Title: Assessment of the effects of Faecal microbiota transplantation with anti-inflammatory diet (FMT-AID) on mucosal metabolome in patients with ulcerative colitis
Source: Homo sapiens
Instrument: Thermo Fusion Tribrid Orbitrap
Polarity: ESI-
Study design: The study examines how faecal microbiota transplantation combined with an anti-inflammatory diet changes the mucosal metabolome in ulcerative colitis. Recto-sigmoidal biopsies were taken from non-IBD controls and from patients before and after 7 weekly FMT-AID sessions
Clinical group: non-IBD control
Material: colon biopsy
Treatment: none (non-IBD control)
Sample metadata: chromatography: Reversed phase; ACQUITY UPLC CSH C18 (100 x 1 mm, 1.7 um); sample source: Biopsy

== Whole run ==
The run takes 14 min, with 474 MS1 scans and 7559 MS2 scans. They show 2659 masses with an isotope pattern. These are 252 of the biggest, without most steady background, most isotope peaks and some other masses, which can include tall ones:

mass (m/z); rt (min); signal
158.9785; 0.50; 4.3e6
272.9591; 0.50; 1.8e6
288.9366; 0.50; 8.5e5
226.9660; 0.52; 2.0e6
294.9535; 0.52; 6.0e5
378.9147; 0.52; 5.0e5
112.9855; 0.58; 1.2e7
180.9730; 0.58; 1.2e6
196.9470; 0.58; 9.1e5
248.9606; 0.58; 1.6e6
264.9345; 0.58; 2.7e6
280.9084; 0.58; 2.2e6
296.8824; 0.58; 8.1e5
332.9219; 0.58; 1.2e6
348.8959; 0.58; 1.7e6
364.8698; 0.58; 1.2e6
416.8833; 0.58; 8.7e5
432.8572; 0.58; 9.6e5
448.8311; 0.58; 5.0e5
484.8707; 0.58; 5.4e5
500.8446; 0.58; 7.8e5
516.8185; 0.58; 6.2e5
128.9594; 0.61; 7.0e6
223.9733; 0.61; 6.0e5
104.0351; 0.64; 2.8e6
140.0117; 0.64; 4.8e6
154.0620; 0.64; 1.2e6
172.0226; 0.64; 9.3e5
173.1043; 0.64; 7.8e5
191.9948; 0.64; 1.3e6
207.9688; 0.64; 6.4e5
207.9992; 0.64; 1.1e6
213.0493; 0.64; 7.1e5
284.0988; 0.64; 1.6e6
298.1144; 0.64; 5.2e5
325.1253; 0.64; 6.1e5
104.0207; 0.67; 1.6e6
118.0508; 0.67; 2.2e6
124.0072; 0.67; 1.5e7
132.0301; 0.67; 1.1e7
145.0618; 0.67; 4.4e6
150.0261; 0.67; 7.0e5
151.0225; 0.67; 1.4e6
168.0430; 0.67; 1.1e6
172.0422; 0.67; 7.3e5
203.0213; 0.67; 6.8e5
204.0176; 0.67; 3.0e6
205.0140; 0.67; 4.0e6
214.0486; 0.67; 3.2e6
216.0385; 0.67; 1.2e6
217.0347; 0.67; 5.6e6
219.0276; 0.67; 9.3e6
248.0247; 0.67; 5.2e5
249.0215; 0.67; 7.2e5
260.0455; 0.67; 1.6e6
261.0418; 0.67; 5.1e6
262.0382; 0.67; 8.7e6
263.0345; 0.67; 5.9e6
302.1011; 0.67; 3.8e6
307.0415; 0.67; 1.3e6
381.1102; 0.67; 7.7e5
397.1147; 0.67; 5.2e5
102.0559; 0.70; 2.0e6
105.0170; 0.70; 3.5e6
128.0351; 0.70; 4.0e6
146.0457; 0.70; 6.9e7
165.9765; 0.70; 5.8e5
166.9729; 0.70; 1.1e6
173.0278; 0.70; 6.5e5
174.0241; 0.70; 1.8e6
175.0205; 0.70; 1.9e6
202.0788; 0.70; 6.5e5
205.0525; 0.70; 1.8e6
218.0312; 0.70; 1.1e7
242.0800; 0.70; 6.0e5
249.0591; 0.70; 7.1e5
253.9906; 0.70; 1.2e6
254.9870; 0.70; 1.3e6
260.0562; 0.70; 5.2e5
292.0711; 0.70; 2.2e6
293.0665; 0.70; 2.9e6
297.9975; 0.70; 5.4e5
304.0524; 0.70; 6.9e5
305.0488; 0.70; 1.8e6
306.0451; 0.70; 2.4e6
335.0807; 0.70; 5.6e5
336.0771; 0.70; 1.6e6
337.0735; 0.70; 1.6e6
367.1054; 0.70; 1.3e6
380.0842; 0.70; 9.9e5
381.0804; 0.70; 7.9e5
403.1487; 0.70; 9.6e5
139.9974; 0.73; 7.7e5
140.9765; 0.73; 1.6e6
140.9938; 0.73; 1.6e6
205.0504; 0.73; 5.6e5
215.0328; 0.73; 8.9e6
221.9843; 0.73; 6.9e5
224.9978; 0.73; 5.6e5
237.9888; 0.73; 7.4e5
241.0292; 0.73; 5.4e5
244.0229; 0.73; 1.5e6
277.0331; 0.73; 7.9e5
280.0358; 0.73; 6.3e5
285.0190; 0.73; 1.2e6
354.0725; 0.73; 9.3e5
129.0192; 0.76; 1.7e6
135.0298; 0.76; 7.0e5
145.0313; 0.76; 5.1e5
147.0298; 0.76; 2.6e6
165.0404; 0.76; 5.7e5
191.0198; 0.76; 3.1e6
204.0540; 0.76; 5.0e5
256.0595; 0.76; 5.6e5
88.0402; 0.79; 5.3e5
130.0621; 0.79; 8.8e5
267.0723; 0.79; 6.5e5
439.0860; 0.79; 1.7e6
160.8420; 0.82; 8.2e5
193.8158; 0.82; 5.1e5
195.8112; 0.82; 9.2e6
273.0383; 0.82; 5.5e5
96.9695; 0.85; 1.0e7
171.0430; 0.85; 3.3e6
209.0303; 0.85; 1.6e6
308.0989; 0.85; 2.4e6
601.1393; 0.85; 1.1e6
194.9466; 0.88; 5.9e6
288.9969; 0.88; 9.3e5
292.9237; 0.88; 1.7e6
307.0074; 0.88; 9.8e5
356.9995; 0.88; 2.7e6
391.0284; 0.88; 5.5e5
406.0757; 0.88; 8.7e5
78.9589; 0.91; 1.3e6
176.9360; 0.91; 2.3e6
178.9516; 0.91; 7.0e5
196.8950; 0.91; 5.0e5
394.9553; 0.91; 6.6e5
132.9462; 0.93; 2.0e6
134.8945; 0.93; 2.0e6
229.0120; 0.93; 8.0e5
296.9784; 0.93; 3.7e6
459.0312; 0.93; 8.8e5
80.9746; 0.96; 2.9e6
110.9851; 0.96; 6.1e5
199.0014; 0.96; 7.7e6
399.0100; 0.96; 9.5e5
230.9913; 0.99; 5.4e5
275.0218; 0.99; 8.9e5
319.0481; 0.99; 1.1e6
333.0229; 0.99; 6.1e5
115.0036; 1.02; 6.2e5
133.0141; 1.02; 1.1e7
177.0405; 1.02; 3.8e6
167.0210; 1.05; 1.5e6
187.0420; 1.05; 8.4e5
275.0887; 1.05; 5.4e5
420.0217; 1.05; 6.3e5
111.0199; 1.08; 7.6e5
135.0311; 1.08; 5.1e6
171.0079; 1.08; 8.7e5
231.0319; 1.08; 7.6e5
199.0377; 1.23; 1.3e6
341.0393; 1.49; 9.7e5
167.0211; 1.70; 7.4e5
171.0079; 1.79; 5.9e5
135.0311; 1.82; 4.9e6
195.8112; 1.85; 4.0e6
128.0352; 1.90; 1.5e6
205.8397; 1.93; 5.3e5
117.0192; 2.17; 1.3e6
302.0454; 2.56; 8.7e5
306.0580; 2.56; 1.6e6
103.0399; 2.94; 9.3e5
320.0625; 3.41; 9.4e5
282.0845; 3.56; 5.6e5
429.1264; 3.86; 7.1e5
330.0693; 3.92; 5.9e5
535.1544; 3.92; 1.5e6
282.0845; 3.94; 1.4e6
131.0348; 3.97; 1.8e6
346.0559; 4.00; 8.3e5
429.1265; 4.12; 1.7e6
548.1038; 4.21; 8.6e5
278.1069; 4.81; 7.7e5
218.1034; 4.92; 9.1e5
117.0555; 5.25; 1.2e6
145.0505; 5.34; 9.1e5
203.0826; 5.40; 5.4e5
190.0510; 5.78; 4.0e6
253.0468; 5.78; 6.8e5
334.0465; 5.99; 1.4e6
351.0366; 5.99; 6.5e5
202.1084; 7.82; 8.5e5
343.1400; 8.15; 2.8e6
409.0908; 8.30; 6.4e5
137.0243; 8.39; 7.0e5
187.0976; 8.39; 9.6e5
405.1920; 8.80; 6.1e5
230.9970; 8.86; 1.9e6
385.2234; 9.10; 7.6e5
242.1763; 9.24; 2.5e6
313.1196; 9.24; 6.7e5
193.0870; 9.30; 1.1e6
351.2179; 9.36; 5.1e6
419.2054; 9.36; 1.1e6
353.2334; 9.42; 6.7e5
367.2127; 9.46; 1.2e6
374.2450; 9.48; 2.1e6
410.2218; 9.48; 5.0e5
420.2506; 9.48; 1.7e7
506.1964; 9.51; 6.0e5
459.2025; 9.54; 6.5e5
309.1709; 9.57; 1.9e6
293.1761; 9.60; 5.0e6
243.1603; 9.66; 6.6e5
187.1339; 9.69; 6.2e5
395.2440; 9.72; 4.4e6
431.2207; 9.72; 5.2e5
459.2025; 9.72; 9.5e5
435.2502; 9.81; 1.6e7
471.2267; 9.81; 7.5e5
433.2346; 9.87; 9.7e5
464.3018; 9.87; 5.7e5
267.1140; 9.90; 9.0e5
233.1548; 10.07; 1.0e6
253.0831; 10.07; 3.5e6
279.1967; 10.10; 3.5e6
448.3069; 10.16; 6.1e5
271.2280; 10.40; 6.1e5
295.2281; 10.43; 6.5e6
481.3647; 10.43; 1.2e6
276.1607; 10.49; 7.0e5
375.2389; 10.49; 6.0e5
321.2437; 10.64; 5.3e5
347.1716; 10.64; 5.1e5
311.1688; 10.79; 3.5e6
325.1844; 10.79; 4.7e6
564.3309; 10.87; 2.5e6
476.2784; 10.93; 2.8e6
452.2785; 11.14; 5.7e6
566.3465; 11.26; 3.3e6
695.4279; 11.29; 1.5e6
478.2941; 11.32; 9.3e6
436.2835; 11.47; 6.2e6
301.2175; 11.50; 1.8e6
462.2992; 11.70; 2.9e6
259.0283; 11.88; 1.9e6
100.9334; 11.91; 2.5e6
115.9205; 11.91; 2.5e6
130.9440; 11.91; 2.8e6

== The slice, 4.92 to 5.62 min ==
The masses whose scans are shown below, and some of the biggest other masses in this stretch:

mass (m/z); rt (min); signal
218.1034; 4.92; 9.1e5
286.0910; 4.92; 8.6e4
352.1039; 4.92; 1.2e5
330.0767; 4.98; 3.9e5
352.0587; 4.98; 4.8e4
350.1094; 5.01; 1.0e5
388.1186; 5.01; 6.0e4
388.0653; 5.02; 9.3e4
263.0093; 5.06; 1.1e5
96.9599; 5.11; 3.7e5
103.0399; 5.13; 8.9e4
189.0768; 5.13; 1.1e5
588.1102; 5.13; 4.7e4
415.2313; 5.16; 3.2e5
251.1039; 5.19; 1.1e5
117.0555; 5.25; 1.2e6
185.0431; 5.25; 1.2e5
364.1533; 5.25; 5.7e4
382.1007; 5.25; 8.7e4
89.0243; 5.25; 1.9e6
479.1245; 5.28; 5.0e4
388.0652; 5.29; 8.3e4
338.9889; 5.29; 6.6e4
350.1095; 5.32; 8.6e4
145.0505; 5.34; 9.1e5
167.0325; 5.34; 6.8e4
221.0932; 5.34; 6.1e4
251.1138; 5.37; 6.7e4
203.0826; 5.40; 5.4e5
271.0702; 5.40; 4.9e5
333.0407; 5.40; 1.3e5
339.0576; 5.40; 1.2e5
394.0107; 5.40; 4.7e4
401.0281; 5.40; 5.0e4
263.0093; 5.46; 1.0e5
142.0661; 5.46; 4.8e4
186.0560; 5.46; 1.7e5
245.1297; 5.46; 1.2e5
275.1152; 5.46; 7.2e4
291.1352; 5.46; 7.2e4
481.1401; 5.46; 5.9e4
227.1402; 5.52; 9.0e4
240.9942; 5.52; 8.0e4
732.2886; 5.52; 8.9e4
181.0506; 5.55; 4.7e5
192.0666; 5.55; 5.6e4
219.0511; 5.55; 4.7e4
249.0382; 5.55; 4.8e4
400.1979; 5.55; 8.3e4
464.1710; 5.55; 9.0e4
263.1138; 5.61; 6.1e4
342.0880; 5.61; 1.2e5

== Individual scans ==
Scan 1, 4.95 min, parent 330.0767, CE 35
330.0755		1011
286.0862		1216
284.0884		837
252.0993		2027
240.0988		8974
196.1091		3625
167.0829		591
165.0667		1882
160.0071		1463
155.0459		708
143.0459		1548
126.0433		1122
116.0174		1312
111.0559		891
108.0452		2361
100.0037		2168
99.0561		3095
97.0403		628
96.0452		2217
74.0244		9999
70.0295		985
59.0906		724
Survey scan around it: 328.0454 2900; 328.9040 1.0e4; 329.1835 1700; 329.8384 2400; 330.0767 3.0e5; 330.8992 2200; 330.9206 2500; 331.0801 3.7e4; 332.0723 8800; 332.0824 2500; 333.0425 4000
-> Likely formula C12H17N3O6S ([M-H]-, ion C12H16N3O6S-). Confidence 0.98. Class: Carboxylic acids and derivatives.
Peak assignments:
- m/z 70.0295 C3H4NO-
- m/z 74.0244 C2H4NO2-
- m/z 96.0452 C5H6NO-
- m/z 97.0403 C4H5N2O-
- m/z 99.0561 C4H7N2O-
- m/z 100.0037 C3H2NO3-
- m/z 108.0452 C6H6NO-
- m/z 111.0559 C5H7N2O-
- m/z 116.0174 C4H6NOS-
- m/z 126.0433 C5H6N2O2-•
- m/z 143.0459 C5H7N2O3-
- m/z 155.0459 C6H7N2O3-
- m/z 160.0071 C5H6NO3S-
- m/z 165.0667 C8H9N2O2-
- m/z 167.0829 C8H11N2O2-
- m/z 196.1091 C9H14N3O2-
- m/z 240.0988 C10H14N3O4- loss of C2H2O2S
- m/z 252.0993 C11H14N3O4- loss of CH2O2S
- m/z 284.0884 C11H14N3O6- loss of CH2S
- m/z 286.0862 C11H16N3O4S- loss of CO2
- m/z 330.0755 precursor

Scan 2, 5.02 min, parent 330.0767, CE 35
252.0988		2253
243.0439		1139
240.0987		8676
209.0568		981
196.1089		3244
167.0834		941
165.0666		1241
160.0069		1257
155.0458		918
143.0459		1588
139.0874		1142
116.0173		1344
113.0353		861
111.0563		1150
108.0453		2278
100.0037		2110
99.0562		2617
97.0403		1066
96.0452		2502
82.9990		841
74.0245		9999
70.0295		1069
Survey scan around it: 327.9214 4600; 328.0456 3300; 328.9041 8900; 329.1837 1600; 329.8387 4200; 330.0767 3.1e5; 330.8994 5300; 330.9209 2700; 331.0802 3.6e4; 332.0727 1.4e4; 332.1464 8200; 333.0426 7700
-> Likely formula C12H17N3O6S ([M-H]-, ion C12H16N3O6S-). Confidence 0.97. Class: Carboxylic acids and derivatives.
Peak assignments:
- m/z 70.0295 C3H4NO-
- m/z 74.0245 C2H4NO2-
- m/z 96.0452 C5H6NO-
- m/z 97.0403 C4H5N2O-
- m/z 99.0562 C4H7N2O-
- m/z 100.0037 C3H2NO3-
- m/z 108.0453 C6H6NO-
- m/z 111.0563 C5H7N2O-
- m/z 113.0353 C4H5N2O2-
- m/z 116.0173 C4H6NOS-
- m/z 139.0874 C7H11N2O-
- m/z 143.0459 C5H7N2O3-
- m/z 155.0458 C6H7N2O3-
- m/z 160.0069 C5H6NO3S-
- m/z 165.0666 C8H9N2O2-
- m/z 196.1089 C9H14N3O2-
- m/z 209.0568 C9H9N2O4-
- m/z 240.0987 C10H14N3O4- loss of C2H2O2S
- m/z 243.0439 C9H11N2O4S- loss of C3H5NO2
- m/z 252.0988 C11H14N3O4- loss of CH2O2S

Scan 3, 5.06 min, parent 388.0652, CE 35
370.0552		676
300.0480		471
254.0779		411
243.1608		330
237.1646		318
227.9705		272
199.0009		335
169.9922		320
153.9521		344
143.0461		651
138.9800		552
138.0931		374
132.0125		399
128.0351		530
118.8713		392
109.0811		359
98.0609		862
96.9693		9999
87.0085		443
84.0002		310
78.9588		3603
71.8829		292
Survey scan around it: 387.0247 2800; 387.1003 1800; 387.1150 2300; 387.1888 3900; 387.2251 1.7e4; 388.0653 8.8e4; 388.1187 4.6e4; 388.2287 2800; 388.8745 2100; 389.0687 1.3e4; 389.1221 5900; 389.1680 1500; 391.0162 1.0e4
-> Ion formula C11H19NO12P-; adduct and structure open. Confidence 1.00. Class: Organooxygen compounds.
Peak assignments:
- m/z 78.9588 O3P-
- m/z 87.0085 C3H3O3-
- m/z 96.9693 H2O4P-
- m/z 98.0609 C5H8NO-
- m/z 128.0351 C5H6NO3-
- m/z 138.9800 C2H4O5P-
- m/z 300.0480 C8H15NO9P- loss of C3H4O3

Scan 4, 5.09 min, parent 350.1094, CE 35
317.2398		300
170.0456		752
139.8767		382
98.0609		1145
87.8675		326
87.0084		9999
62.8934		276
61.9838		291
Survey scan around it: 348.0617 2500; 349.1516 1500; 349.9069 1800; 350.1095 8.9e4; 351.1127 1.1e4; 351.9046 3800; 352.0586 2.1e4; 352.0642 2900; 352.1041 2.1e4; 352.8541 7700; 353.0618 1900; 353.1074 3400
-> Likely formula C13H21NO10 ([M-H]-, ion C13H20NO10-). Confidence 0.95. Class: Organooxygen compounds.
Peak assignments:
- m/z 87.0084 C3H3O3-
- m/z 98.0609 C5H8NO-
- m/z 170.0456 C7H8NO4-
Chance of each structure for C13H21NO10 [M-H]-:
- N-Acetyl-9-O-acetylneuraminic acid, CC(=O)NC1C(O)CC(O)(C(=O)O)OC1C(O)C(O)COC(C)=O 47%
- 7-O-Acetyl-N-acetylneuraminic acid, CC(=O)NC1C(O)CC(O)(C(=O)O)OC1C(OC(C)=O)C(O)CO 10%
- CC(=O)NC(C(O)CC(=O)C(=O)O)C(O)C(O)C(O)COC(C)=O 5%
- CC(=O)NC1C(O)CC(O)(C(=O)O)OC1C(O)C(CO)OC(C)=O 4%
- CC(=O)NC1C(OC(C)=O)CC(O)(C(=O)O)OC1C(O)C(O)CO 3%
- something else 31%

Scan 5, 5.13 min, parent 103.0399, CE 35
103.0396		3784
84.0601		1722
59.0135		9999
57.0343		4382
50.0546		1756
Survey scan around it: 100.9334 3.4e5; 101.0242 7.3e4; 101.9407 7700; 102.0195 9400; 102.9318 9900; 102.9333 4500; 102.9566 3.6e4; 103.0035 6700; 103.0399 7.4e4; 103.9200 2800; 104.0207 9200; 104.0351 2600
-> Ion formula C4H7O3-; adduct and structure open. Confidence 0.99.
Peak assignments:
- m/z 57.0343 C3H5O- loss of CH2O2
- m/z 59.0135 C2H3O2- loss of C2H4O
- m/z 103.0396 precursor

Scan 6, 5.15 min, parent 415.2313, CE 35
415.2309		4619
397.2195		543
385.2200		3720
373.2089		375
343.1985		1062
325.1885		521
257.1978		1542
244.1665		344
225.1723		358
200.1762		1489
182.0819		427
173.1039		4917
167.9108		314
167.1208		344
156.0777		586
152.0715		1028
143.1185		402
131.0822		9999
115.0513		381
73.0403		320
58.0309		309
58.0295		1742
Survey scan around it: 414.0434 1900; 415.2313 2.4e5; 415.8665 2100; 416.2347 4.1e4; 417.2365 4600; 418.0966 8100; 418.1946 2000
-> Likely formula C17H32N6O6 ([M-H]-, ion C17H31N6O6-). Confidence 0.98.
Peak assignments:
- m/z 58.0295 C2H4NO-
- m/z 131.0822 C5H11N2O2-
- m/z 143.1185 C7H15N2O-
- m/z 152.0715 C8H10NO2-
- m/z 156.0777 C6H10N3O2-
- m/z 173.1039 C6H13N4O2-
- m/z 182.0819 C9H12NO3-
- m/z 200.1762 C10H22N3O-
- m/z 257.1978 C12H25N4O2-
- m/z 343.1985 C15H27N4O5- loss of C2H4N2O
- m/z 385.2200 C16H29N6O5- loss of CH2O
- m/z 397.2195 C17H29N6O5- loss of H2O
- m/z 415.2309 precursor

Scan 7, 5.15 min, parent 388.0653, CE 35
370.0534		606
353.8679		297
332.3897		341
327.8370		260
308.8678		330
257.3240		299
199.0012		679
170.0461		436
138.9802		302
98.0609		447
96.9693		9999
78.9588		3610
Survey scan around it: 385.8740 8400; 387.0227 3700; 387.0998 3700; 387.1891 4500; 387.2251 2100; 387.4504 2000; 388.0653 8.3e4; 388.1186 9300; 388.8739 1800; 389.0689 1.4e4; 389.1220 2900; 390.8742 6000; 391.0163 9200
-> Ion formula C11H19NO12P-; adduct and structure open. Confidence 1.00. Class: Organooxygen compounds.
Peak assignments:
- m/z 78.9588 O3P-
- m/z 96.9693 H2O4P-
- m/z 98.0609 C5H8NO-
- m/z 170.0461 C7H8NO4-
- m/z 199.0012 C4H8O7P-
- m/z 370.0534 C11H17NO11P- loss of H2O

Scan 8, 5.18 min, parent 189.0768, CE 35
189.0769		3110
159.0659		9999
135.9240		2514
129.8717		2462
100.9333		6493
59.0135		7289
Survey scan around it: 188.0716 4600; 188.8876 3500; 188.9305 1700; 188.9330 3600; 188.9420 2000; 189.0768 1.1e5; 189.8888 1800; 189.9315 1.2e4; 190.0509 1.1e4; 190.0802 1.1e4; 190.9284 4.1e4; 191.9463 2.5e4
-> Likely formula C8H14O5 ([M-H]-, ion C8H13O5-). Confidence 0.85.
Peak assignments:
- m/z 59.0135 C2H3O2-
- m/z 159.0659 C7H11O4- loss of CH2O
- m/z 189.0769 precursor
Chance of each structure for C8H14O5 [M-H]-:
- [(2R,3S,4R)-2-ethyl-4,5-dihydroxyoxolan-3-yl] acetate, CCC1OC(O)C(O)C1OC(C)=O 7%
- [(4S,5S)-5-hydroxy-4-methoxyoxolan-2-yl]methyl acetate, COC1CC(COC(C)=O)OC1O 3%
- something else 90%

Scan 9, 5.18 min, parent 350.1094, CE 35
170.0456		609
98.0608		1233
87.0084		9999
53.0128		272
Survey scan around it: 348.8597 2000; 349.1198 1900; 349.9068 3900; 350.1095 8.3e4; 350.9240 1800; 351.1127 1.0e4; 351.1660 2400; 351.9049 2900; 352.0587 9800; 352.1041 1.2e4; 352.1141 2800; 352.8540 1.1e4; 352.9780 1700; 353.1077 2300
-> Likely formula C13H21NO10 ([M-H]-, ion C13H20NO10-). Confidence 0.96.
Peak assignments:
- m/z 87.0084 C3H3O3-
- m/z 98.0608 C5H8NO-
- m/z 170.0456 C7H8NO4-
Chance of each structure for C13H21NO10 [M-H]-:
- N-Acetyl-9-O-acetylneuraminic acid, CC(=O)NC1C(O)CC(O)(C(=O)O)OC1C(O)C(O)COC(C)=O 47%
- 7-O-Acetyl-N-acetylneuraminic acid, CC(=O)NC1C(O)CC(O)(C(=O)O)OC1C(OC(C)=O)C(O)CO 10%
- CC(=O)NC(C(O)CC(=O)C(=O)O)C(O)C(O)C(O)COC(C)=O 5%
- CC(=O)NC1C(O)CC(O)(C(=O)O)OC1C(O)C(CO)OC(C)=O 4%
- CC(=O)NC1C(OC(C)=O)CC(O)(C(=O)O)OC1C(O)C(O)CO 3%
- something else 31%

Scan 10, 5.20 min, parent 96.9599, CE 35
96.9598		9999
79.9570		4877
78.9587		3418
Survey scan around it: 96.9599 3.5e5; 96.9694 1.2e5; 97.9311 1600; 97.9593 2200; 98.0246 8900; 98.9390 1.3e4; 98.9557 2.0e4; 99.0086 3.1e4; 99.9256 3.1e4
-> Ion formula HO4S-; adduct and structure open. May be an in-source fragment. Confidence 0.95.

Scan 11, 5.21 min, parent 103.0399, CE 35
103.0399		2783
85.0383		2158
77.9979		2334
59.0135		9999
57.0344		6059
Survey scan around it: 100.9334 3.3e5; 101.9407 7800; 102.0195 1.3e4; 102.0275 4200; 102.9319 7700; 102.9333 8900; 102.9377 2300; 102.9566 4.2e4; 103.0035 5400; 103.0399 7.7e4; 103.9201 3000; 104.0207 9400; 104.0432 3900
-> Ion formula C4H7O3-; adduct and structure open. Confidence 0.97.
Peak assignments:
- m/z 57.0344 C3H5O- loss of CH2O2
- m/z 59.0135 C2H3O2- loss of C2H4O
- m/z 103.0399 precursor

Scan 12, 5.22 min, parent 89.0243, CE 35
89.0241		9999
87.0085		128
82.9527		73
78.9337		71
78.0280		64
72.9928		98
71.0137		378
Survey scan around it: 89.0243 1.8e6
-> Likely formula C3H6O3 ([M-H]-, ion C3H5O3-). Confidence 0.94.
Peak assignments:
- m/z 71.0137 C3H3O2- loss of H2O
- m/z 72.9928 C2HO3- loss of CH4
- m/z 89.0241 precursor
Chance of each structure for C3H6O3 [M-H]-:
- Lactic acid, CC(O)C(=O)O 26%
- Dihydroxyacetone, O=C(CO)CO 11%
- 2-methyloxirane-2,3-diol, CC1(O)OC1O 3%
- something else 60%

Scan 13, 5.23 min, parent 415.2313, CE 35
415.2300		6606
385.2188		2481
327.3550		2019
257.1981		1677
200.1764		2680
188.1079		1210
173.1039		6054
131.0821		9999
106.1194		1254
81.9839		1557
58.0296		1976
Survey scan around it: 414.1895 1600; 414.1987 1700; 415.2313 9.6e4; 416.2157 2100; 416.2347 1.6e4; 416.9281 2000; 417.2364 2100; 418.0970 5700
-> Likely formula C17H32N6O6 ([M-H]-, ion C17H31N6O6-). Confidence 0.95. Class: Polypeptides.
Peak assignments:
- m/z 58.0296 C2H4NO-
- m/z 131.0821 C5H11N2O2-
- m/z 173.1039 C6H13N4O2-
- m/z 188.1079 C12H14NO-
- m/z 200.1764 C10H22N3O-
- m/z 257.1981 C12H25N4O2-
- m/z 385.2188 C16H29N6O5- loss of CH2O
- m/z 415.2300 precursor

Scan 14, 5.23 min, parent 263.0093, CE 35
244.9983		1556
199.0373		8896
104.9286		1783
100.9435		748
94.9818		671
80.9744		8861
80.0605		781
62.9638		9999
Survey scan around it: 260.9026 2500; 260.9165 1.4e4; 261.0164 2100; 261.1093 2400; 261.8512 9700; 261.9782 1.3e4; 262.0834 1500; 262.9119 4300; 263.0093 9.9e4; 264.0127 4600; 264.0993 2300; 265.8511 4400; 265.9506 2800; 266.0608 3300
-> Ion formula probably C5H13O8P2-. Confidence 0.89.
Peak assignments:
- m/z 80.9744 H2O3P-
- m/z 244.9983 C5H11O7P2- loss of H2O

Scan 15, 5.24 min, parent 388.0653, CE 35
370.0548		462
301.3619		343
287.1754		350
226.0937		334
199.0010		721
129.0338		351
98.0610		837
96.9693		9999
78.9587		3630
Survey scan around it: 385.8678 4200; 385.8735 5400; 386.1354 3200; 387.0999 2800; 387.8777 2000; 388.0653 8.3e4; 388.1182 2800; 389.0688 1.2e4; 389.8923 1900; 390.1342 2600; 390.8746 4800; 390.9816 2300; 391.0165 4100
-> Ion formula C11H19NO12P-; adduct and structure open. Confidence 1.00. Class: Organooxygen compounds.
Peak assignments:
- m/z 78.9587 O3P-
- m/z 96.9693 H2O4P-
- m/z 98.0610 C5H8NO-
- m/z 199.0010 C4H8O7P-

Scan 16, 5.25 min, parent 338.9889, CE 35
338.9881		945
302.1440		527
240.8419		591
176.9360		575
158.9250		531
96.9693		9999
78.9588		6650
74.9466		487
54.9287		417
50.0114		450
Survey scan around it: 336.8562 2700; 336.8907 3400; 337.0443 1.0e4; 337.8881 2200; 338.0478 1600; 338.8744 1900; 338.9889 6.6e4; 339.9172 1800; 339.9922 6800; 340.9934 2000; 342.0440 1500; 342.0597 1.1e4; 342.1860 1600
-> Likely formula C6H14O12P2 ([M-H]-, ion C6H13O12P2-). Confidence 0.97.
Peak assignments:
- m/z 78.9588 O3P-
- m/z 96.9693 H2O4P-
- m/z 338.9881 precursor

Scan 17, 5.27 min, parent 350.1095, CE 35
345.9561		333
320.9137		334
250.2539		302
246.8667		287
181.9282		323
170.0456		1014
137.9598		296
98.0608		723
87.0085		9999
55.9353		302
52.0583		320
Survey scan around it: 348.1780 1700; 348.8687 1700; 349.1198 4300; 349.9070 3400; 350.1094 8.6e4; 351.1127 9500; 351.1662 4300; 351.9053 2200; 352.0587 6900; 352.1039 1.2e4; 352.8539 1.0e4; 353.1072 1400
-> Likely formula C13H21NO10 ([M-H]-, ion C13H20NO10-). Confidence 0.94. Class: Organooxygen compounds.
Peak assignments:
- m/z 87.0085 C3H3O3-
- m/z 98.0608 C5H8NO-
- m/z 170.0456 C7H8NO4-
Chance of each structure for C13H21NO10 [M-H]-:
- N-Acetyl-9-O-acetylneuraminic acid, CC(=O)NC1C(O)CC(O)(C(=O)O)OC1C(O)C(O)COC(C)=O 47%
- 7-O-Acetyl-N-acetylneuraminic acid, CC(=O)NC1C(O)CC(O)(C(=O)O)OC1C(OC(C)=O)C(O)CO 10%
- CC(=O)NC(C(O)CC(=O)C(=O)O)C(O)C(O)C(O)COC(C)=O 5%
- CC(=O)NC1C(O)CC(O)(C(=O)O)OC1C(O)C(CO)OC(C)=O 4%
- CC(=O)NC1C(OC(C)=O)CC(O)(C(=O)O)OC1C(O)C(O)CO 3%
- something else 31%

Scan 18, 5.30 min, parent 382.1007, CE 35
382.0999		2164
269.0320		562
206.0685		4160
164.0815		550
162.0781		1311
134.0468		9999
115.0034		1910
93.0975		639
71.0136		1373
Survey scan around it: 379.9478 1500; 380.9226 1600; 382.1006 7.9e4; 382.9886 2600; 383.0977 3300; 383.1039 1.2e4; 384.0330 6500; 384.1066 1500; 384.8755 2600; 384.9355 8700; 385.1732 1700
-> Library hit: S-N6-succinyladenosine; C14H17N5O8; [M-H]-; O=C(O)CC(Nc1ncnc2c1ncn2C1OC(CO)C(O)C1O)C(=O)O. Class: Nucleosides, nucleotides, and analogues > Purine nucleosides.
Peak assignments:
- m/z 71.0136 C3H3O2-
- m/z 115.0034 C4H3O4- (piece *C(CC(=O)O)C(=O)O)
- m/z 134.0468 C5H4N5- deprotonated adenine
- m/z 162.0781 C7H8N5-
- m/z 206.0685 C8H8N5O2-
- m/z 382.0999 precursor

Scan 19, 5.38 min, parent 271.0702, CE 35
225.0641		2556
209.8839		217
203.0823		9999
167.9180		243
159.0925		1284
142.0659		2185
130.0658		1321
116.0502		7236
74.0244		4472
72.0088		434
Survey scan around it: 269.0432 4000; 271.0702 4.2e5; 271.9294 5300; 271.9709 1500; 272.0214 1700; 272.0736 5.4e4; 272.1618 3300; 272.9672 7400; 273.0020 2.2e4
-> Ion formula C12H12N2NaO4-; adduct and structure open. This ion alone may not settle the call. Confidence 0.98.
Peak assignments:
- m/z 72.0088 C2H2NO2-
- m/z 74.0244 C2H4NO2-
- m/z 116.0502 C8H6N-
- m/z 130.0658 C9H8N-
- m/z 142.0659 C10H8N-
- m/z 159.0925 C10H11N2-
- m/z 203.0823 C11H11N2O2- loss of CHNaO2
- m/z 225.0641 C11H10N2NaO2- loss of CH2O2

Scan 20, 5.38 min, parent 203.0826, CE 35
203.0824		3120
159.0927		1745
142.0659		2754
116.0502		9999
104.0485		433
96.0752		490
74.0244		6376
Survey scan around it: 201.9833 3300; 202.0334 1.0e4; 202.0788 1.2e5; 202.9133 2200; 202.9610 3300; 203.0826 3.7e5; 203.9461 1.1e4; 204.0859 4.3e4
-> Comes out with scan 19, whose fragments include this mass, so it may be a piece formed before the scan. Without that clue: Ion formula C11H11N2O2-; adduct and structure open. Confidence 1.00. Class: Indoles and derivatives.
Peak assignments:
- m/z 74.0244 C2H4NO2-
- m/z 116.0502 C8H6N- loss of C3H5NO2
- m/z 142.0659 C10H8N- loss of CH3NO2
- m/z 159.0927 C10H11N2- loss of CO2
- m/z 203.0824 precursor

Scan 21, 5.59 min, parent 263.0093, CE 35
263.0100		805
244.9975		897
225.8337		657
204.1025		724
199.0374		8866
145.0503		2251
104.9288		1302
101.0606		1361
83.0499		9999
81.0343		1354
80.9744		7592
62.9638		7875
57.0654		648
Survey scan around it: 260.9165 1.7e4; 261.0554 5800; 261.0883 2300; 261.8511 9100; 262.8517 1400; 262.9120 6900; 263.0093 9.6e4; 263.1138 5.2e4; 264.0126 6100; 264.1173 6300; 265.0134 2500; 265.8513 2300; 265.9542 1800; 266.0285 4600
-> Likely formula C5H14O8P2 ([M-H]-, ion C5H13O8P2-). Confidence 0.70.
Peak assignments:
- m/z 80.9744 H2O3P-
- m/z 81.0343 C5H5O-
- m/z 83.0499 C5H7O-
- m/z 101.0606 C5H9O2-
- m/z 244.9975 C5H11O7P2- loss of H2O
- m/z 263.0100 precursor
Chance of each structure for C5H14O8P2 [M-H]-:
- OCC(CO)(COP(O)O)COP(O)O 45%
- something else 55%

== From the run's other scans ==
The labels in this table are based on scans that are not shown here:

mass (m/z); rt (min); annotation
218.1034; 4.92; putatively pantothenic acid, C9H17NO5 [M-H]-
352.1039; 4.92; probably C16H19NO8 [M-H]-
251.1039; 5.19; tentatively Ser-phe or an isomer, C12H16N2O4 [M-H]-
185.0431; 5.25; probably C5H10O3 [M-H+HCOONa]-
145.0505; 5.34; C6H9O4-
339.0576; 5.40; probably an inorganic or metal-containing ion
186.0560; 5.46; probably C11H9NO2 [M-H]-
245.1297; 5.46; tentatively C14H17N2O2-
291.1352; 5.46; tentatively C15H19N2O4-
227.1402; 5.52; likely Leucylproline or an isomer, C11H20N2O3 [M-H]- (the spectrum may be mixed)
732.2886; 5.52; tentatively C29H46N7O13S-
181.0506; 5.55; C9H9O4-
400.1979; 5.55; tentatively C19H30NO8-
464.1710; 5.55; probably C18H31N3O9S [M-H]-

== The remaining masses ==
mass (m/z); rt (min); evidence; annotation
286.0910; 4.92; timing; probably [M-H+HCOONa]- of the molecule that gives 218.1034 (putatively pantothenic acid)
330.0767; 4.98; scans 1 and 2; probably C12H17N3O6S [M-H]-
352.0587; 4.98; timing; probably [M+Na-2H]- of the molecule that gives 330.0767 (C12H17N3O6S)
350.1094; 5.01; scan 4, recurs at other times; probably C13H21NO10 [M-H]- (perhaps background, or a peak's tail)
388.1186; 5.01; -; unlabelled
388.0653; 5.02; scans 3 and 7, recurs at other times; C11H19NO12P- (perhaps background, or a peak's tail)
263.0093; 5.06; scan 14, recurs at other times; tentatively C5H13O8P2- (perhaps background, or a peak's tail)
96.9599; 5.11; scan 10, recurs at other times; probably HO4S- (perhaps background, or a peak's tail)
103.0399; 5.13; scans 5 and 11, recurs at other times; C4H7O3- (perhaps background, or a peak's tail)
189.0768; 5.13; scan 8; probably C8H14O5 [M-H]-
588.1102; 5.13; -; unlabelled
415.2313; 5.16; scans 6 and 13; probably C17H32N6O6 [M-H]-
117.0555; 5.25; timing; probably [M-H]- of the molecule that gives 185.0431 (C5H10O3)
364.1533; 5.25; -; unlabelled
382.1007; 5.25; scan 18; putatively S-N6-succinyladenosine, C14H17N5O8 [M-H]-
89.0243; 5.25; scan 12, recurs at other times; probably C3H6O3 [M-H]- (perhaps background, or a peak's tail)
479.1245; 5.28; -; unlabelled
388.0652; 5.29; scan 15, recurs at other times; C11H19NO12P- (perhaps background, or a peak's tail)
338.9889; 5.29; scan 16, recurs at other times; probably C6H14O12P2 [M-H]- (perhaps background, or a peak's tail)
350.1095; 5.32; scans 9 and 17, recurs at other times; probably C13H21NO10 [M-H]- (perhaps background, or a peak's tail)
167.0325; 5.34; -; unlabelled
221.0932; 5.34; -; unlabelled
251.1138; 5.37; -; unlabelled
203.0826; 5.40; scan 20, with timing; C11H11N2O2-, probably an in-source fragment of the molecule that gives 271.0702 (C12H12N2NaO4-)
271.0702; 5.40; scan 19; probably C12H12N2NaO4-
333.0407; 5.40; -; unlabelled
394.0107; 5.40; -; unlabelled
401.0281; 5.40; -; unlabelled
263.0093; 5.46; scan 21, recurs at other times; probably C5H14O8P2 [M-H]- (perhaps background, or a peak's tail)
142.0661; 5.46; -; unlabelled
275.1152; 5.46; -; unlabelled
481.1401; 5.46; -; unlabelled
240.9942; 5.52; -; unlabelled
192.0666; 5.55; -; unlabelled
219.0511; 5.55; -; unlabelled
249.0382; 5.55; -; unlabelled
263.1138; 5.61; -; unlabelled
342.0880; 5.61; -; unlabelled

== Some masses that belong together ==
- At 4.92 min, 2 masses probably come from one molecule, putatively pantothenic acid (C9H17NO5): 218.1034 [M-H]- and 286.0910 [M-H+HCOONa]-.
- At 4.98 min, 2 masses probably come from one molecule, C12H17N3O6S: 330.0767 [M-H]- and 352.0587 [M+Na-2H]-.
- At 5.25 min, 2 masses probably come from one molecule, C5H10O3: 185.0431 [M-H+HCOONa]- and 117.0555 [M-H]-.